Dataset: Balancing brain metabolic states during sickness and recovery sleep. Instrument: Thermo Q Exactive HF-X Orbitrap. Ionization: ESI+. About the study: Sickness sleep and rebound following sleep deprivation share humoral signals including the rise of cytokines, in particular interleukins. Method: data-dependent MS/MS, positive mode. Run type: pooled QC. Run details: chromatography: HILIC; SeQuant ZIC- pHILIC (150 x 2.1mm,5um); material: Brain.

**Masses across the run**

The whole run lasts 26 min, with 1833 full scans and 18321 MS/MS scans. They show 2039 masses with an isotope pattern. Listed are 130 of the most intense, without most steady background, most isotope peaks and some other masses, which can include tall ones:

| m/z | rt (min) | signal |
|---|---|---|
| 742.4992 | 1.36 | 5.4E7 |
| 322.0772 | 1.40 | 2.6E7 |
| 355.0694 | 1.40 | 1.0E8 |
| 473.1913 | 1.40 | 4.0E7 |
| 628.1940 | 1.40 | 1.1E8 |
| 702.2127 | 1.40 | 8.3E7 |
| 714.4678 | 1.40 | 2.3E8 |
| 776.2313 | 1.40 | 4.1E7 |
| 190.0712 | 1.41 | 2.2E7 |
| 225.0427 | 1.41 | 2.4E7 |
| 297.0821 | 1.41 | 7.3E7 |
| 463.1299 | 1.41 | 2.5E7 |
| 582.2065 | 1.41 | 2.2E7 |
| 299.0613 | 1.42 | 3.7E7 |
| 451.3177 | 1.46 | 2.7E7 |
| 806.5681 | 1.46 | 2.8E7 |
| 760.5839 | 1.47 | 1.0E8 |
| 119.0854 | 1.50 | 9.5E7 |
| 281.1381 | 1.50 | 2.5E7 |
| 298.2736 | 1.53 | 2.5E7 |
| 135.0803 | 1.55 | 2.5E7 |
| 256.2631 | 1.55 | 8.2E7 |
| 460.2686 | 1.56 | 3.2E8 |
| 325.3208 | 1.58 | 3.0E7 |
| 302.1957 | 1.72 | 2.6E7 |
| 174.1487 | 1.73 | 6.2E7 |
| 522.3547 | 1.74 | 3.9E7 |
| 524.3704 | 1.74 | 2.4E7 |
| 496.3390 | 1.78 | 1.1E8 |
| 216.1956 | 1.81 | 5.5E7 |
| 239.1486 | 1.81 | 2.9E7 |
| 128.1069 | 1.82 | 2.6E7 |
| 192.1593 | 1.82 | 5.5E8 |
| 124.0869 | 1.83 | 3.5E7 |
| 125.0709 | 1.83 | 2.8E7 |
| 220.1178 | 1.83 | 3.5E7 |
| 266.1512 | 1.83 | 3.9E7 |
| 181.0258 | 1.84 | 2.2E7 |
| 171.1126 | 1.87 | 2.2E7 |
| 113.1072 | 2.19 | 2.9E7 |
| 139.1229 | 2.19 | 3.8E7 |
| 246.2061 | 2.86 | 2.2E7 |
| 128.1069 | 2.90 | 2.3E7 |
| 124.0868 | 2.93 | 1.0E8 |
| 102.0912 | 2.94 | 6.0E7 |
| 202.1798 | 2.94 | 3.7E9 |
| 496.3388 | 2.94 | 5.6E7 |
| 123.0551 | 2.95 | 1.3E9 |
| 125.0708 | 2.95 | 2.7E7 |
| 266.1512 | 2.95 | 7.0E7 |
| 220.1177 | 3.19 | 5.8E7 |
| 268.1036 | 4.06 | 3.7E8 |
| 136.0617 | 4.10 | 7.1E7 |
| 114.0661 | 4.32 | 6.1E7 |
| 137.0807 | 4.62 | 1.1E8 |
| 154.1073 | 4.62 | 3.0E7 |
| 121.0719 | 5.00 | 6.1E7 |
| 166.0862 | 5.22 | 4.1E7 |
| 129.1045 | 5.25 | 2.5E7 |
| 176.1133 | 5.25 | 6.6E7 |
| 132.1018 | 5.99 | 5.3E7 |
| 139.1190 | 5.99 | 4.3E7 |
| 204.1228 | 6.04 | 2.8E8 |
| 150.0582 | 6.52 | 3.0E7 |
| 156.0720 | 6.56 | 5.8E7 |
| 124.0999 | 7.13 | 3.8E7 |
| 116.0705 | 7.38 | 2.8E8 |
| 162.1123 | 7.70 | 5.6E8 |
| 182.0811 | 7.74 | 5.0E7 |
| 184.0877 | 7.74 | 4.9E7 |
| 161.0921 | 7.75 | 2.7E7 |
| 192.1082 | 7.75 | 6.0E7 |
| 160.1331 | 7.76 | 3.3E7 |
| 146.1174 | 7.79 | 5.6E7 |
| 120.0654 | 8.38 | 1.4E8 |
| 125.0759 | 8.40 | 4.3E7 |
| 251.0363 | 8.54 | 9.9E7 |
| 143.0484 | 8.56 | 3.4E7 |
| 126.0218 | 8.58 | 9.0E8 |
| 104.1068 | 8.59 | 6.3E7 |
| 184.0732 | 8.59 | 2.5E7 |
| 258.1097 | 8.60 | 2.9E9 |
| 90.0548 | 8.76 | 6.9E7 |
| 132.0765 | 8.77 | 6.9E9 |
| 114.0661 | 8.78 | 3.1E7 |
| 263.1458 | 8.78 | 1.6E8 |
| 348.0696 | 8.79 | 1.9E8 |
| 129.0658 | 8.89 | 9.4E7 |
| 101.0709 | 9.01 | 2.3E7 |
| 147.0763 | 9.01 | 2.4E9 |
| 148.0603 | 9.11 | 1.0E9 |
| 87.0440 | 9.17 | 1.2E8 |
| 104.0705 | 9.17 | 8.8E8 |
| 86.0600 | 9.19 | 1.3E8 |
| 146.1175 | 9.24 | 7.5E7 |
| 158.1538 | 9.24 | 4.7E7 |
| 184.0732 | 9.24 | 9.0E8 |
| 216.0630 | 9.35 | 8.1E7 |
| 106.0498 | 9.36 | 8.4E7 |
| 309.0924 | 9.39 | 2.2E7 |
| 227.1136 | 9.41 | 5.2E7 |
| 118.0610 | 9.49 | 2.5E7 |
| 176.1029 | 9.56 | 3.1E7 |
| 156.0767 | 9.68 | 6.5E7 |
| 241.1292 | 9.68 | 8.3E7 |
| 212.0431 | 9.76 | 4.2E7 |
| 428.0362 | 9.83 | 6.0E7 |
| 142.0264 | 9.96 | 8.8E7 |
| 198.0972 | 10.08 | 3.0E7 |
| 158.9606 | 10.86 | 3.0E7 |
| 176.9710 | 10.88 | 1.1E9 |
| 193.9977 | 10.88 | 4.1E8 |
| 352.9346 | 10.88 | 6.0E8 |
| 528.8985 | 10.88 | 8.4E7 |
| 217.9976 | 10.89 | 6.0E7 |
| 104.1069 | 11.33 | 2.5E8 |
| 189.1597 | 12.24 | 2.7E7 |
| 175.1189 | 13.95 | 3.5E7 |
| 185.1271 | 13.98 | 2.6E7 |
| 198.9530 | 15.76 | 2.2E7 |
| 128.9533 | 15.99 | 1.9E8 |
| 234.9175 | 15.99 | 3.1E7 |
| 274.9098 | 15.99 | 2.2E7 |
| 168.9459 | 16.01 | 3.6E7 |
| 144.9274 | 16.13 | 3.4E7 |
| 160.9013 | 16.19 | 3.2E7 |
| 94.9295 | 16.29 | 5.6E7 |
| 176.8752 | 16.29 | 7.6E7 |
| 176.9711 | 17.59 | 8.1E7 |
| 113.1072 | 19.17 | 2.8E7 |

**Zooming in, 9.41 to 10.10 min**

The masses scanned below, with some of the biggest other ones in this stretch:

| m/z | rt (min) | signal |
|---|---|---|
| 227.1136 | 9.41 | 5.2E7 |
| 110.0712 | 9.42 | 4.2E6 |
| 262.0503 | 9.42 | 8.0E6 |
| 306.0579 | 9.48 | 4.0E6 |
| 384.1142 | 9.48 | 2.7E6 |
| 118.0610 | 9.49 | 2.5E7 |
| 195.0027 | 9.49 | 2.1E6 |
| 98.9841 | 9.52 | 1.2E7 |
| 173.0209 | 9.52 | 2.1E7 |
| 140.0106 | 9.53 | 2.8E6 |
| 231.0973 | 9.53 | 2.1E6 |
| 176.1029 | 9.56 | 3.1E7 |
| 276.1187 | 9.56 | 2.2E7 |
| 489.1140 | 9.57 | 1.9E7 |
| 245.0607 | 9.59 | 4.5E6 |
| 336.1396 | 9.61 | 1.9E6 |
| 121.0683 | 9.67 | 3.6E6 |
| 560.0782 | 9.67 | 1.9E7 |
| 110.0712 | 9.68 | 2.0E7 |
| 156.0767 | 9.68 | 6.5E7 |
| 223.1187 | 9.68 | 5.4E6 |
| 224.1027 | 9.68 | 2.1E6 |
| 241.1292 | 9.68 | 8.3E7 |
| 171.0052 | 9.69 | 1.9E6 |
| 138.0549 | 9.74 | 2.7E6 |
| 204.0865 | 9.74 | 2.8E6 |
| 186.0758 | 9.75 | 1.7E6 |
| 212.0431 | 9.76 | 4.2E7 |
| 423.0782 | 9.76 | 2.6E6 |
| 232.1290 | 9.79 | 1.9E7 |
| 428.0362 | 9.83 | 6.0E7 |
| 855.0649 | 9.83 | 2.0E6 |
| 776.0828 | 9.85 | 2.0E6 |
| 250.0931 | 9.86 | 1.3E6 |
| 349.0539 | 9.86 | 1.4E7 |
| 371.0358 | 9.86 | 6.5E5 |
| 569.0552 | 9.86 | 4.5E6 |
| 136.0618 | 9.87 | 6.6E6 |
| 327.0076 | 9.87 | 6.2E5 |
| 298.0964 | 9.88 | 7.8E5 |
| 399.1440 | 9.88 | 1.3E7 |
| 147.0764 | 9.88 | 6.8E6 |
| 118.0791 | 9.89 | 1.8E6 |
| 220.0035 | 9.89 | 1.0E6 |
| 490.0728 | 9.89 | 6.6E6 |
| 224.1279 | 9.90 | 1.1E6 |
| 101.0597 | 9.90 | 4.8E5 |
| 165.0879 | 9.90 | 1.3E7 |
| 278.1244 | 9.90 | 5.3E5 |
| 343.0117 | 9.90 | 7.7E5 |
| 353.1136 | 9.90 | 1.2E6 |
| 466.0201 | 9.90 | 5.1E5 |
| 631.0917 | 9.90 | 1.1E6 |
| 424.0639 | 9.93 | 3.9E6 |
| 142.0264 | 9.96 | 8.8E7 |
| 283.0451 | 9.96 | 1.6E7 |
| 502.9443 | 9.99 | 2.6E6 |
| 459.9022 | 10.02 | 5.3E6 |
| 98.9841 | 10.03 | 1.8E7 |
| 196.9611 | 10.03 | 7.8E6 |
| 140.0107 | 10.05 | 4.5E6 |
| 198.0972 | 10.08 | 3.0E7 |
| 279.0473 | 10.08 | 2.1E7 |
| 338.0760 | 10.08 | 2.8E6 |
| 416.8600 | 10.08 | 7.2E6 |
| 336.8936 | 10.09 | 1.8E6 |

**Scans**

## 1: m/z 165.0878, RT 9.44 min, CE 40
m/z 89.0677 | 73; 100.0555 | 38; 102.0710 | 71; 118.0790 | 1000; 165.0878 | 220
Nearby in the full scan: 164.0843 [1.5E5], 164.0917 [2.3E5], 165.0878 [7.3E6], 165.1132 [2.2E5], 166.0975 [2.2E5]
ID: Best ion formula, uncertain: C8H14NaO2+. Another ion of the same compound would help confirm this. Much of the strong signal is not assigned to this ion.

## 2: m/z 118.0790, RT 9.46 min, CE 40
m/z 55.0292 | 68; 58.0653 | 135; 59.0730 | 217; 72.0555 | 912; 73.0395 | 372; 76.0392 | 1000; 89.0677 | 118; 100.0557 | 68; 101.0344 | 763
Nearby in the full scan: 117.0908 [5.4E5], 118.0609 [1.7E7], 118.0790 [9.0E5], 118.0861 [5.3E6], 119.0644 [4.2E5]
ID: No confident formula. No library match. The spectrum may be mixed.

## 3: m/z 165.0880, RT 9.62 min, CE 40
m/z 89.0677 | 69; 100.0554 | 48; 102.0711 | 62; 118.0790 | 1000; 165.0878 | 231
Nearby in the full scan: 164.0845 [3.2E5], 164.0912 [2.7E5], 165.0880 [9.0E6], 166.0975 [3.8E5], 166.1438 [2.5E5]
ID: Best ion formula, uncertain: C8H14NaO2+. Another ion of the same compound would help confirm this. Much of the strong signal is not assigned to this ion.

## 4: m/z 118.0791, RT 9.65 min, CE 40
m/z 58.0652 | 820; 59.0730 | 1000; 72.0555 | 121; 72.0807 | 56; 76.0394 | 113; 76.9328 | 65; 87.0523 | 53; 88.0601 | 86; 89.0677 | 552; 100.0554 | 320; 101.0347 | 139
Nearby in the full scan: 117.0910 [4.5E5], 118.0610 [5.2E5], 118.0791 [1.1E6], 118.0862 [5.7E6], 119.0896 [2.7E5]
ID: No confident formula. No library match. The spectrum may be mixed.

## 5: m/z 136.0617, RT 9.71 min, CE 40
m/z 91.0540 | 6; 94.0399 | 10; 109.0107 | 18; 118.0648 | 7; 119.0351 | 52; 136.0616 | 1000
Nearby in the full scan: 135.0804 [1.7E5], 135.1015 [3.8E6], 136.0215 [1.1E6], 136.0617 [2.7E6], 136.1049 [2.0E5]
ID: Ion formula C5H6N5+; adduct and structure open. Possibly formed in the source. Estimated probability 1.00.
Peaks: 136.0616: C5H6N5+ precursor; 119.0351: C5H3N4+ (loss of NH3); 94.0399: C4H4N3+ (loss of CH2N2)

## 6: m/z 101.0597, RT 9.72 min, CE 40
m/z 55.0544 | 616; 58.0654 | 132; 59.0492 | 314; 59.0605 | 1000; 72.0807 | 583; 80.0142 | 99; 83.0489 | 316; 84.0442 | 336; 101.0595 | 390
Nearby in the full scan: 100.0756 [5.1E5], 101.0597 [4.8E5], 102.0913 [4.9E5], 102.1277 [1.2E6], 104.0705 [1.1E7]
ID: Best ion formula, uncertain: C5H9O2+. The call may need more than this one scan.

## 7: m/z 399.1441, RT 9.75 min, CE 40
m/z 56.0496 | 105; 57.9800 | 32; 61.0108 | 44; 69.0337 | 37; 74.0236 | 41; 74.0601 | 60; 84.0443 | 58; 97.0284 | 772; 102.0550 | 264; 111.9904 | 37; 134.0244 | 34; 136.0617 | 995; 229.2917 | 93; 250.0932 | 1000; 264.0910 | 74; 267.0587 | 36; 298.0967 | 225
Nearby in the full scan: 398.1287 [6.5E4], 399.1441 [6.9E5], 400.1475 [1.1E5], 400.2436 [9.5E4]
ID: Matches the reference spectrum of S-adenosyl-L-methionine. Formula C15H23N6O5S, ion [M]+, structure C[S+](CCC(N)C(=O)O)CC1OC(n2cnc3c(N)ncnc32)C(O)C1O.
Peaks: 298.0967: C11H16N5O3S+; 264.0910: C11H14N5OS+; 250.0932: C10H12N5O3+ (*CC1OC(n2cnc3c(N)ncnc32)C(O)C1O); 136.0617: C5H6N5+ protonated adenine; 102.0550: C4H8NO2+ (*CCC(N)C(=O)O); 97.0284: C5H5O2+; 84.0443: C4H6NO+; 74.0601: C3H8NO+; 74.0236: C2H4NO2+; 69.0337: C4H5O+; 61.0108: C2H5S+; 56.0496: C3H6N+

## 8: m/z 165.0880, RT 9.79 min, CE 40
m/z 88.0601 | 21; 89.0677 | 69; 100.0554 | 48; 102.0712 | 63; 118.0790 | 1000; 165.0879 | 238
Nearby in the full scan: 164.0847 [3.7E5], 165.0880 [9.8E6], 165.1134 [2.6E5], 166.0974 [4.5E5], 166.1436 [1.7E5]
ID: Best ion formula, uncertain: C8H14NaO2+. Another ion of the same compound would help confirm this. Much of the strong signal is not assigned to this ion.

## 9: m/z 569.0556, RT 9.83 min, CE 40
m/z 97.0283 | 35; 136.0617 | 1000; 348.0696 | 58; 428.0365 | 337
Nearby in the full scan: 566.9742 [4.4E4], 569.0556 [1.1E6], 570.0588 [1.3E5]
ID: C12H24N6O14P3+; most likely C12H20N5O14P3 as [M+NH4]+. No structure assigned. Estimated probability 0.86.
Peaks: 428.0365: C10H16N5O10P2+; 136.0617: C5H6N5+
Possible structures for C12H20N5O14P3 [M+NH4]+ (probability): Nc1ncnc2c1ncn2C1OC(COP(=O)(O)OP(=O)(O)OP(=O)(O)OCCO)C(O)C1O (in silico): 13%; other: 87%

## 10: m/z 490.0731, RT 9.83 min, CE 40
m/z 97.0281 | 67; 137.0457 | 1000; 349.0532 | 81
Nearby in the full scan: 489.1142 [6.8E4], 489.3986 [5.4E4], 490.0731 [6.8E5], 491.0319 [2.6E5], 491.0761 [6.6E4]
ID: Fragments with one fitting formula: 137.0457 C5H5N4O+, 97.0281 C5H5O2+. No confident formula. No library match.

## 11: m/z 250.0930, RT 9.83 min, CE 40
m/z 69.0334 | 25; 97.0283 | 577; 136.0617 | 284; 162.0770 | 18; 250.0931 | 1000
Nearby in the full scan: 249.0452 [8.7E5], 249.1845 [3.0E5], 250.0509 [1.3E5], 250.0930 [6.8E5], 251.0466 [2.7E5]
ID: Elutes with scan 7, whose fragments include this mass, so it may be a piece formed before the scan. From this scan alone: Ion formula C10H12N5O3+; adduct and structure open. Estimated probability 0.99.
Peaks: 250.0931: C10H12N5O3+ precursor; 136.0617: C5H6N5+; 97.0283: C5H5O2+; 69.0334: C4H5O+

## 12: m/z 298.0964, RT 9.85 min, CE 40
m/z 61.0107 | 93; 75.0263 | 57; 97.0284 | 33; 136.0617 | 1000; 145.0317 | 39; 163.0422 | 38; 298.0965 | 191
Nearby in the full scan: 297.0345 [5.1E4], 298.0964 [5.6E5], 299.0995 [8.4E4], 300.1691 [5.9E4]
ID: Appears at about the same time as scan 7, which has this ion among its fragments, so it may be a piece broken off in the ion source. From this scan alone: 5'-methylthioadenosine, C11H15N5O3S, [M+H]+, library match (level 2). SMILES c1nc(N)c2ncn(C3OC(CSC)C(O)C3O)c2n1.
Peaks: 298.0965: C11H16N5O3S+ precursor; 163.0422: C6H11O3S+ (*C1OC(CSC)C(O)C1O); 145.0317: C6H9O2S+; 136.0617: C5H6N5+ protonated adenine; 97.0284: C5H5O2+; 75.0263: C3H7S+; 61.0107: C2H5S+

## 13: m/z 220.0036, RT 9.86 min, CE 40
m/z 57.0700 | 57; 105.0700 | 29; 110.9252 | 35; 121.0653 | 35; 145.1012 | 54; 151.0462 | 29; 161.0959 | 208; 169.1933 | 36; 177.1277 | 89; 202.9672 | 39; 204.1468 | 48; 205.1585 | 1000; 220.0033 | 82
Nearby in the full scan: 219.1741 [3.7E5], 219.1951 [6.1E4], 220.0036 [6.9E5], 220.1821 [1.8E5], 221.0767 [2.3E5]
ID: No confident formula. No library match.

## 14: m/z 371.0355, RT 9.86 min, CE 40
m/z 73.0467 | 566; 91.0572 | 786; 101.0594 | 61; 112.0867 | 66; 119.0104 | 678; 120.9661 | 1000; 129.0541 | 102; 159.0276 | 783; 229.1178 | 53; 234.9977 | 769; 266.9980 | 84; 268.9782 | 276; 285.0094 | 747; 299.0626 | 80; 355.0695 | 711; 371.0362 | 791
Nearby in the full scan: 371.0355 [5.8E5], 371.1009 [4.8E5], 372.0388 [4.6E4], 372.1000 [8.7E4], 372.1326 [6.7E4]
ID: Likely siloxane background ion. Estimated probability 0.59.

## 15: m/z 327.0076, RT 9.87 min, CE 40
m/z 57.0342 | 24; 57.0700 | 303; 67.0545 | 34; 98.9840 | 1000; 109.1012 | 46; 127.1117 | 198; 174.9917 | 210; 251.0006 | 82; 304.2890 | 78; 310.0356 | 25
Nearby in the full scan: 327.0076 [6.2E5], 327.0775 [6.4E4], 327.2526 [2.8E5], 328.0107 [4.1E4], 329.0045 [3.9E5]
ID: Best ion formula, uncertain: C9H19Cl3O4P+. Estimated probability 0.62.
Peaks: 127.1117: C8H15O+; 109.1012: C8H13+; 57.0700: C4H9+

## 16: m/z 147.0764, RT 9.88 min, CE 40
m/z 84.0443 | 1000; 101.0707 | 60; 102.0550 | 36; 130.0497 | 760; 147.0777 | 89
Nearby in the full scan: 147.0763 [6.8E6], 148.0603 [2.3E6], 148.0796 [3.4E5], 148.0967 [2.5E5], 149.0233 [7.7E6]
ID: Ion formula C5H11N2O3+; adduct and structure open. Possibly formed in the source. Estimated probability 1.00.
Peaks: 147.0777: C5H11N2O3+ precursor; 130.0497: C5H8NO3+ (loss of NH3); 101.0707: C4H9N2O+ (loss of CH2O2); 84.0443: C4H6NO+ (loss of CH5NO2)

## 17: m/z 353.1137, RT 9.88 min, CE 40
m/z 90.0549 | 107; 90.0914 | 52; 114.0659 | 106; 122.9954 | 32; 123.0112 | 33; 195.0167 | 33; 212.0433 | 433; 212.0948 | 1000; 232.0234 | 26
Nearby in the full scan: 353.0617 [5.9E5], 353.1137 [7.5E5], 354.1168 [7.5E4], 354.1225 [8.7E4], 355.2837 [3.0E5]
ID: Mass differences fit C2H8NO4P to 212.0948. Fragments with one fitting formula: 114.0659 C4H8N3O+, 90.0914 C4H12NO+, 90.0549 C3H8NO2+. No confident formula. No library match.

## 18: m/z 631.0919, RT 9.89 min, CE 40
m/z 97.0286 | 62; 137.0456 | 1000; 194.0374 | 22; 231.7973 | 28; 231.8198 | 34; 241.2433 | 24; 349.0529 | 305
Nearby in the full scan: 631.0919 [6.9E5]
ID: Fragments with one fitting formula: 137.0456 C5H5N4O+, 97.0286 C5H5O2+. No confident formula. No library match.

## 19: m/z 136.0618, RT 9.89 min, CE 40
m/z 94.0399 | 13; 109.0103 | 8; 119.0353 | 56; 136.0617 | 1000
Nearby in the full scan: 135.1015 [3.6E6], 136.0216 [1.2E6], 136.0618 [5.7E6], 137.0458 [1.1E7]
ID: Ion formula C5H6N5+; adduct and structure open. Possibly formed in the source. Estimated probability 1.00.
Peaks: 136.0617: C5H6N5+ precursor; 119.0353: C5H3N4+ (loss of NH3); 94.0399: C4H4N3+ (loss of CH2N2)

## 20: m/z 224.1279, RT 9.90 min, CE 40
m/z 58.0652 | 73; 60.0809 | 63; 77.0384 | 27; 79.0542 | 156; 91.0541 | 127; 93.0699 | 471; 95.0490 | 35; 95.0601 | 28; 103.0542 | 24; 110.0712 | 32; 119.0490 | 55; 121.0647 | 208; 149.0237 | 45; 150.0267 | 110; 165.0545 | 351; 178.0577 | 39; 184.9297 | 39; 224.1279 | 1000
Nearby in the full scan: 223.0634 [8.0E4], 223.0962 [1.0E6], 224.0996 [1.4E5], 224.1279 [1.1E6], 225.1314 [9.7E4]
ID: Ion formula C12H18NO3+; adduct and structure open. Estimated probability 1.00.
Peaks: 224.1279: C12H18NO3+ precursor; 165.0545: C9H9O3+ (loss of C3H9N); 121.0647: C8H9O+; 119.0490: C8H7O+; 103.0542: C8H7+; 95.0490: C6H7O+; 93.0699: C7H9+; 91.0541: C7H7+; 79.0542: C6H7+; 77.0384: C6H5+; 60.0809: C3H10N+; 58.0652: C3H8N+
Possible structures for C12H18NO3 [M]+ (probability): tyrosine betaine, C[N+](C)(C)C(Cc1ccc(O)cc1)C(=O)O: 10%; C[N+](C)(C)CC(OC(=O)O)c1ccccc1 (in silico): 5%; other: 85%

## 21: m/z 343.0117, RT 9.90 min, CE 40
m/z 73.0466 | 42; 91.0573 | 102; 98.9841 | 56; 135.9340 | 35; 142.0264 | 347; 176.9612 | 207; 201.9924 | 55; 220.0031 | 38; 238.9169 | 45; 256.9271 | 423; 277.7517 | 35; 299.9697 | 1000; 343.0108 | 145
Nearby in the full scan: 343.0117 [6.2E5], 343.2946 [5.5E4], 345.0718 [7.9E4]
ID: Likely inorganic or metal-containing ion. Estimated probability 0.80.

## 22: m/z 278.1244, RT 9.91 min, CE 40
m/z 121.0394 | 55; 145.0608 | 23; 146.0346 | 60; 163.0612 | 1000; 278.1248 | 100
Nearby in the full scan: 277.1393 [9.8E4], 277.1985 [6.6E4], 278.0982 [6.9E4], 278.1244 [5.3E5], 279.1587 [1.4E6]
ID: Likely Queuine, Nc1nc2[nH]cc(CNC3C=CC(O)C3O)c2c(=O)[nH]1 (C12H15N5O3, [M+H]+). Estimated probability 0.83.
Peaks: 278.1248: C12H16N5O3+ precursor; 163.0612: C7H7N4O+ (*Cc1c[nH]c2nc(N)[nH]c(=O)c12); 146.0346: C7H4N3O+; 121.0394: C6H5N2O+
Possible structures for C12H15N5O3 [M+H]+ (probability): Queuine, Nc1nc2[nH]cc(CNC3C=CC(O)C3O)c2c(=O)[nH]1: 83%; other: 17%

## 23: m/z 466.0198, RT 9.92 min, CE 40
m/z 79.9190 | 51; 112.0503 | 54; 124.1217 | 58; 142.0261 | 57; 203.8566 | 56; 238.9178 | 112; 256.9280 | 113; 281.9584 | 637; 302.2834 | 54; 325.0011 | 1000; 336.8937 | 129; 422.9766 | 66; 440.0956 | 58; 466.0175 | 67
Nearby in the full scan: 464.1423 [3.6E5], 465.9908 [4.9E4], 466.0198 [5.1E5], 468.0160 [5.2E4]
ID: Likely inorganic or metal-containing ion. Estimated probability 0.80.

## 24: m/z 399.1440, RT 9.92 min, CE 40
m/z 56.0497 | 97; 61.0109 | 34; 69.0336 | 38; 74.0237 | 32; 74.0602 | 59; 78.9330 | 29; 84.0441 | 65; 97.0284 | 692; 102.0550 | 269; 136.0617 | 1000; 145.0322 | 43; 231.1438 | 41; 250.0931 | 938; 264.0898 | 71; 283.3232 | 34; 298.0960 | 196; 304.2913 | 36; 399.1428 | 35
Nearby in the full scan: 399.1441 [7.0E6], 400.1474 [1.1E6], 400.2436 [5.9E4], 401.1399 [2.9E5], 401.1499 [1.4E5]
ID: S-adenosyl-L-methionine, C15H23N6O5S, [M]+, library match (level 2). SMILES C(C[S+](C)CC1OC(n2cnc3c(N)ncnc32)C(O)C1O)C(N)C(=O)O.
Peaks: 399.1428: C15H23N6O5S+ precursor; 298.0960: C11H16N5O3S+; 264.0898: C10H18NO5S+; 250.0931: C10H12N5O3+ (*CC1OC(n2cnc3c(N)ncnc32)C(O)C1O); 145.0322: C6H9O2S+; 136.0617: C5H6N5+ protonated adenine; 102.0550: C4H8NO2+ (*CCC(N)C(=O)O); 97.0284: C5H5O2+; 84.0441: C4H6NO+; 74.0602: C3H8NO+; 74.0237: C2H4NO2+; 69.0336: C4H5O+; 61.0109: C2H5S+; 56.0497: C3H6N+

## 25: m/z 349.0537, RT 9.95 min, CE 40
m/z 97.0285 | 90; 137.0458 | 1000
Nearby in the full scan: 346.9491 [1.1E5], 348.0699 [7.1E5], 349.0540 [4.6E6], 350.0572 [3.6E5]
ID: Ion formula C10H14N4O8P+; adduct and structure open. Estimated probability 1.00.
Peaks: 137.0458: C5H5N4O+; 97.0285: C5H5O2+

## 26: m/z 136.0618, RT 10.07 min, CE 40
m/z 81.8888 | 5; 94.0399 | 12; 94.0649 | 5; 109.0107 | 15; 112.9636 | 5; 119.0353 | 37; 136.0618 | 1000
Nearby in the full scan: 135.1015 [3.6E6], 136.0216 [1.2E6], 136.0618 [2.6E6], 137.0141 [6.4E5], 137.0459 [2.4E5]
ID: Ion formula C5H6N5+; adduct and structure open. Possibly formed in the source. Estimated probability 1.00.
Peaks: 136.0618: C5H6N5+ precursor; 119.0353: C5H3N4+ (loss of NH3); 94.0399: C4H4N3+ (loss of CH2N2)

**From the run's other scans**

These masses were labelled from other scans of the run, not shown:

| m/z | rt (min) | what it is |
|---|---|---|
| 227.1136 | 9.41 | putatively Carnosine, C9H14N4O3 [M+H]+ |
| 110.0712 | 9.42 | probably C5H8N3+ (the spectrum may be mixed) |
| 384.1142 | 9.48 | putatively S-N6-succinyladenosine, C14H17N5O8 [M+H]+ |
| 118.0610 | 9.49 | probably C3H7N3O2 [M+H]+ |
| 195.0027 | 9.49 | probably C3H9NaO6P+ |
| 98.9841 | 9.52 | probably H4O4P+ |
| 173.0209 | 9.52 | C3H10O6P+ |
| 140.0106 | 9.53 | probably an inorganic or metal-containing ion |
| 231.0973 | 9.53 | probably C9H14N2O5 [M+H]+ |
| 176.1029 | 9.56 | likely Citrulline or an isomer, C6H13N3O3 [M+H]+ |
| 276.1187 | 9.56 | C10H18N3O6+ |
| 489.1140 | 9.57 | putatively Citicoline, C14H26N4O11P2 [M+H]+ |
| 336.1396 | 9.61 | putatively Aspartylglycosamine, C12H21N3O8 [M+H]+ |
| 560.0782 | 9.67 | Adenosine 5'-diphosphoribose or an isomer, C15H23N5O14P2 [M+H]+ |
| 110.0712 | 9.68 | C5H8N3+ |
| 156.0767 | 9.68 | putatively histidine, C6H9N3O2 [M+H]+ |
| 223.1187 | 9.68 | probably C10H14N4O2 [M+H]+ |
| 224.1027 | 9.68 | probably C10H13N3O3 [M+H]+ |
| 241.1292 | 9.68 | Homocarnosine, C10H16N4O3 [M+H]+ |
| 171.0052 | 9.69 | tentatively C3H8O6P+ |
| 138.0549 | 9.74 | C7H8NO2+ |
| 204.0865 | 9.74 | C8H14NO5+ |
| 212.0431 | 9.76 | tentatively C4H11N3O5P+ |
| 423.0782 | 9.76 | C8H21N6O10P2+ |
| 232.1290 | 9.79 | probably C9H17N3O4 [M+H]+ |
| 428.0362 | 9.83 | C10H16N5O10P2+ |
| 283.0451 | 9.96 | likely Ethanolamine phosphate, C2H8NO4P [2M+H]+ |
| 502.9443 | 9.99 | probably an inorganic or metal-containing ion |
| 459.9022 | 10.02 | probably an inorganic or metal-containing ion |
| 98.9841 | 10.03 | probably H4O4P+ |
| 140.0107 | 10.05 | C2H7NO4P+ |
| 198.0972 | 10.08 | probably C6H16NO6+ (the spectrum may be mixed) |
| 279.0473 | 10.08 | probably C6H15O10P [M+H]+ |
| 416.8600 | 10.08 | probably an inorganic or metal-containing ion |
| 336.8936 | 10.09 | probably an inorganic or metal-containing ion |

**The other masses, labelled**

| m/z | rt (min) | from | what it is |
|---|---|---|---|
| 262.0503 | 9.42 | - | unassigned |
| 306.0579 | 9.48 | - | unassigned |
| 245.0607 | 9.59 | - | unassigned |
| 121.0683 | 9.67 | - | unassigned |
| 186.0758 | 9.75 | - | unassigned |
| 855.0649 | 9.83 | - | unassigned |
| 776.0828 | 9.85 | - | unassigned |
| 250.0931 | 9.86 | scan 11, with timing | C10H12N5O3+, probably an in-source fragment of the molecule that gives 399.1440 (putatively S-adenosyl-L-methionine) |
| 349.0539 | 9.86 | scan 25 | C10H14N4O8P+ |
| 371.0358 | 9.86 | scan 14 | probably a siloxane background ion |
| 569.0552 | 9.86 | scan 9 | probably C12H20N5O14P3 [M+NH4]+ |
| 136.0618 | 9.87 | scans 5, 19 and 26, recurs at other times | C5H6N5+ (perhaps background, or a peak's tail) |
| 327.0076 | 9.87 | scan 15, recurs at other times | tentatively C9H19Cl3O4P+ (perhaps background, or a peak's tail) |
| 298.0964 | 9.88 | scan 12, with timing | putatively 5'-methylthioadenosine, C11H15N5O3S [M+H]+, though it may just be an in-source fragment of the molecule that gives 399.1440 (putatively S-adenosyl-L-methionine) |
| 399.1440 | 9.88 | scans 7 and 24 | putatively S-adenosyl-L-methionine, C15H23N6O5S [M]+ |
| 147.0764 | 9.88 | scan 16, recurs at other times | C5H11N2O3+ (perhaps background, or a peak's tail) |
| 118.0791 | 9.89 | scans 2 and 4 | unassigned |
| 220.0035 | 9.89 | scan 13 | unassigned |
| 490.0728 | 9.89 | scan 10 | unassigned |
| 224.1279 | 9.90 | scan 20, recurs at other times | C12H18NO3+ (perhaps background, or a peak's tail) |
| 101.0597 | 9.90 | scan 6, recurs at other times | tentatively C5H9O2+ (perhaps background, or a peak's tail) |
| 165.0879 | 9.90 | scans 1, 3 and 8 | tentatively C8H14NaO2+ (the spectrum may be mixed) |
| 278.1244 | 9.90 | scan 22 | likely Queuine, C12H15N5O3 [M+H]+ |
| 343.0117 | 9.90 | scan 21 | probably an inorganic or metal-containing ion |
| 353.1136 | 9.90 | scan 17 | unassigned |
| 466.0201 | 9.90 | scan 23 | probably an inorganic or metal-containing ion |
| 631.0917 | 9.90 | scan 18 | unassigned |
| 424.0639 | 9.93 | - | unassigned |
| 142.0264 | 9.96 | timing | probably [M+H]+ of the molecule that gives 283.0451 (likely Ethanolamine phosphate) |
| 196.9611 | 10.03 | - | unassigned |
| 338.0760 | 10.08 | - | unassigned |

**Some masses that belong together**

- At 9.88 min, 2 masses probably come from one molecule, putatively S-adenosyl-L-methionine (C15H23N6O5S): 399.1440 [M]+ and 250.0931 fragment.
- At 9.96 min, 2 masses probably come from one molecule, likely Ethanolamine phosphate (C2H8NO4P): 283.0451 [2M+H]+ and 142.0264 [M+H]+.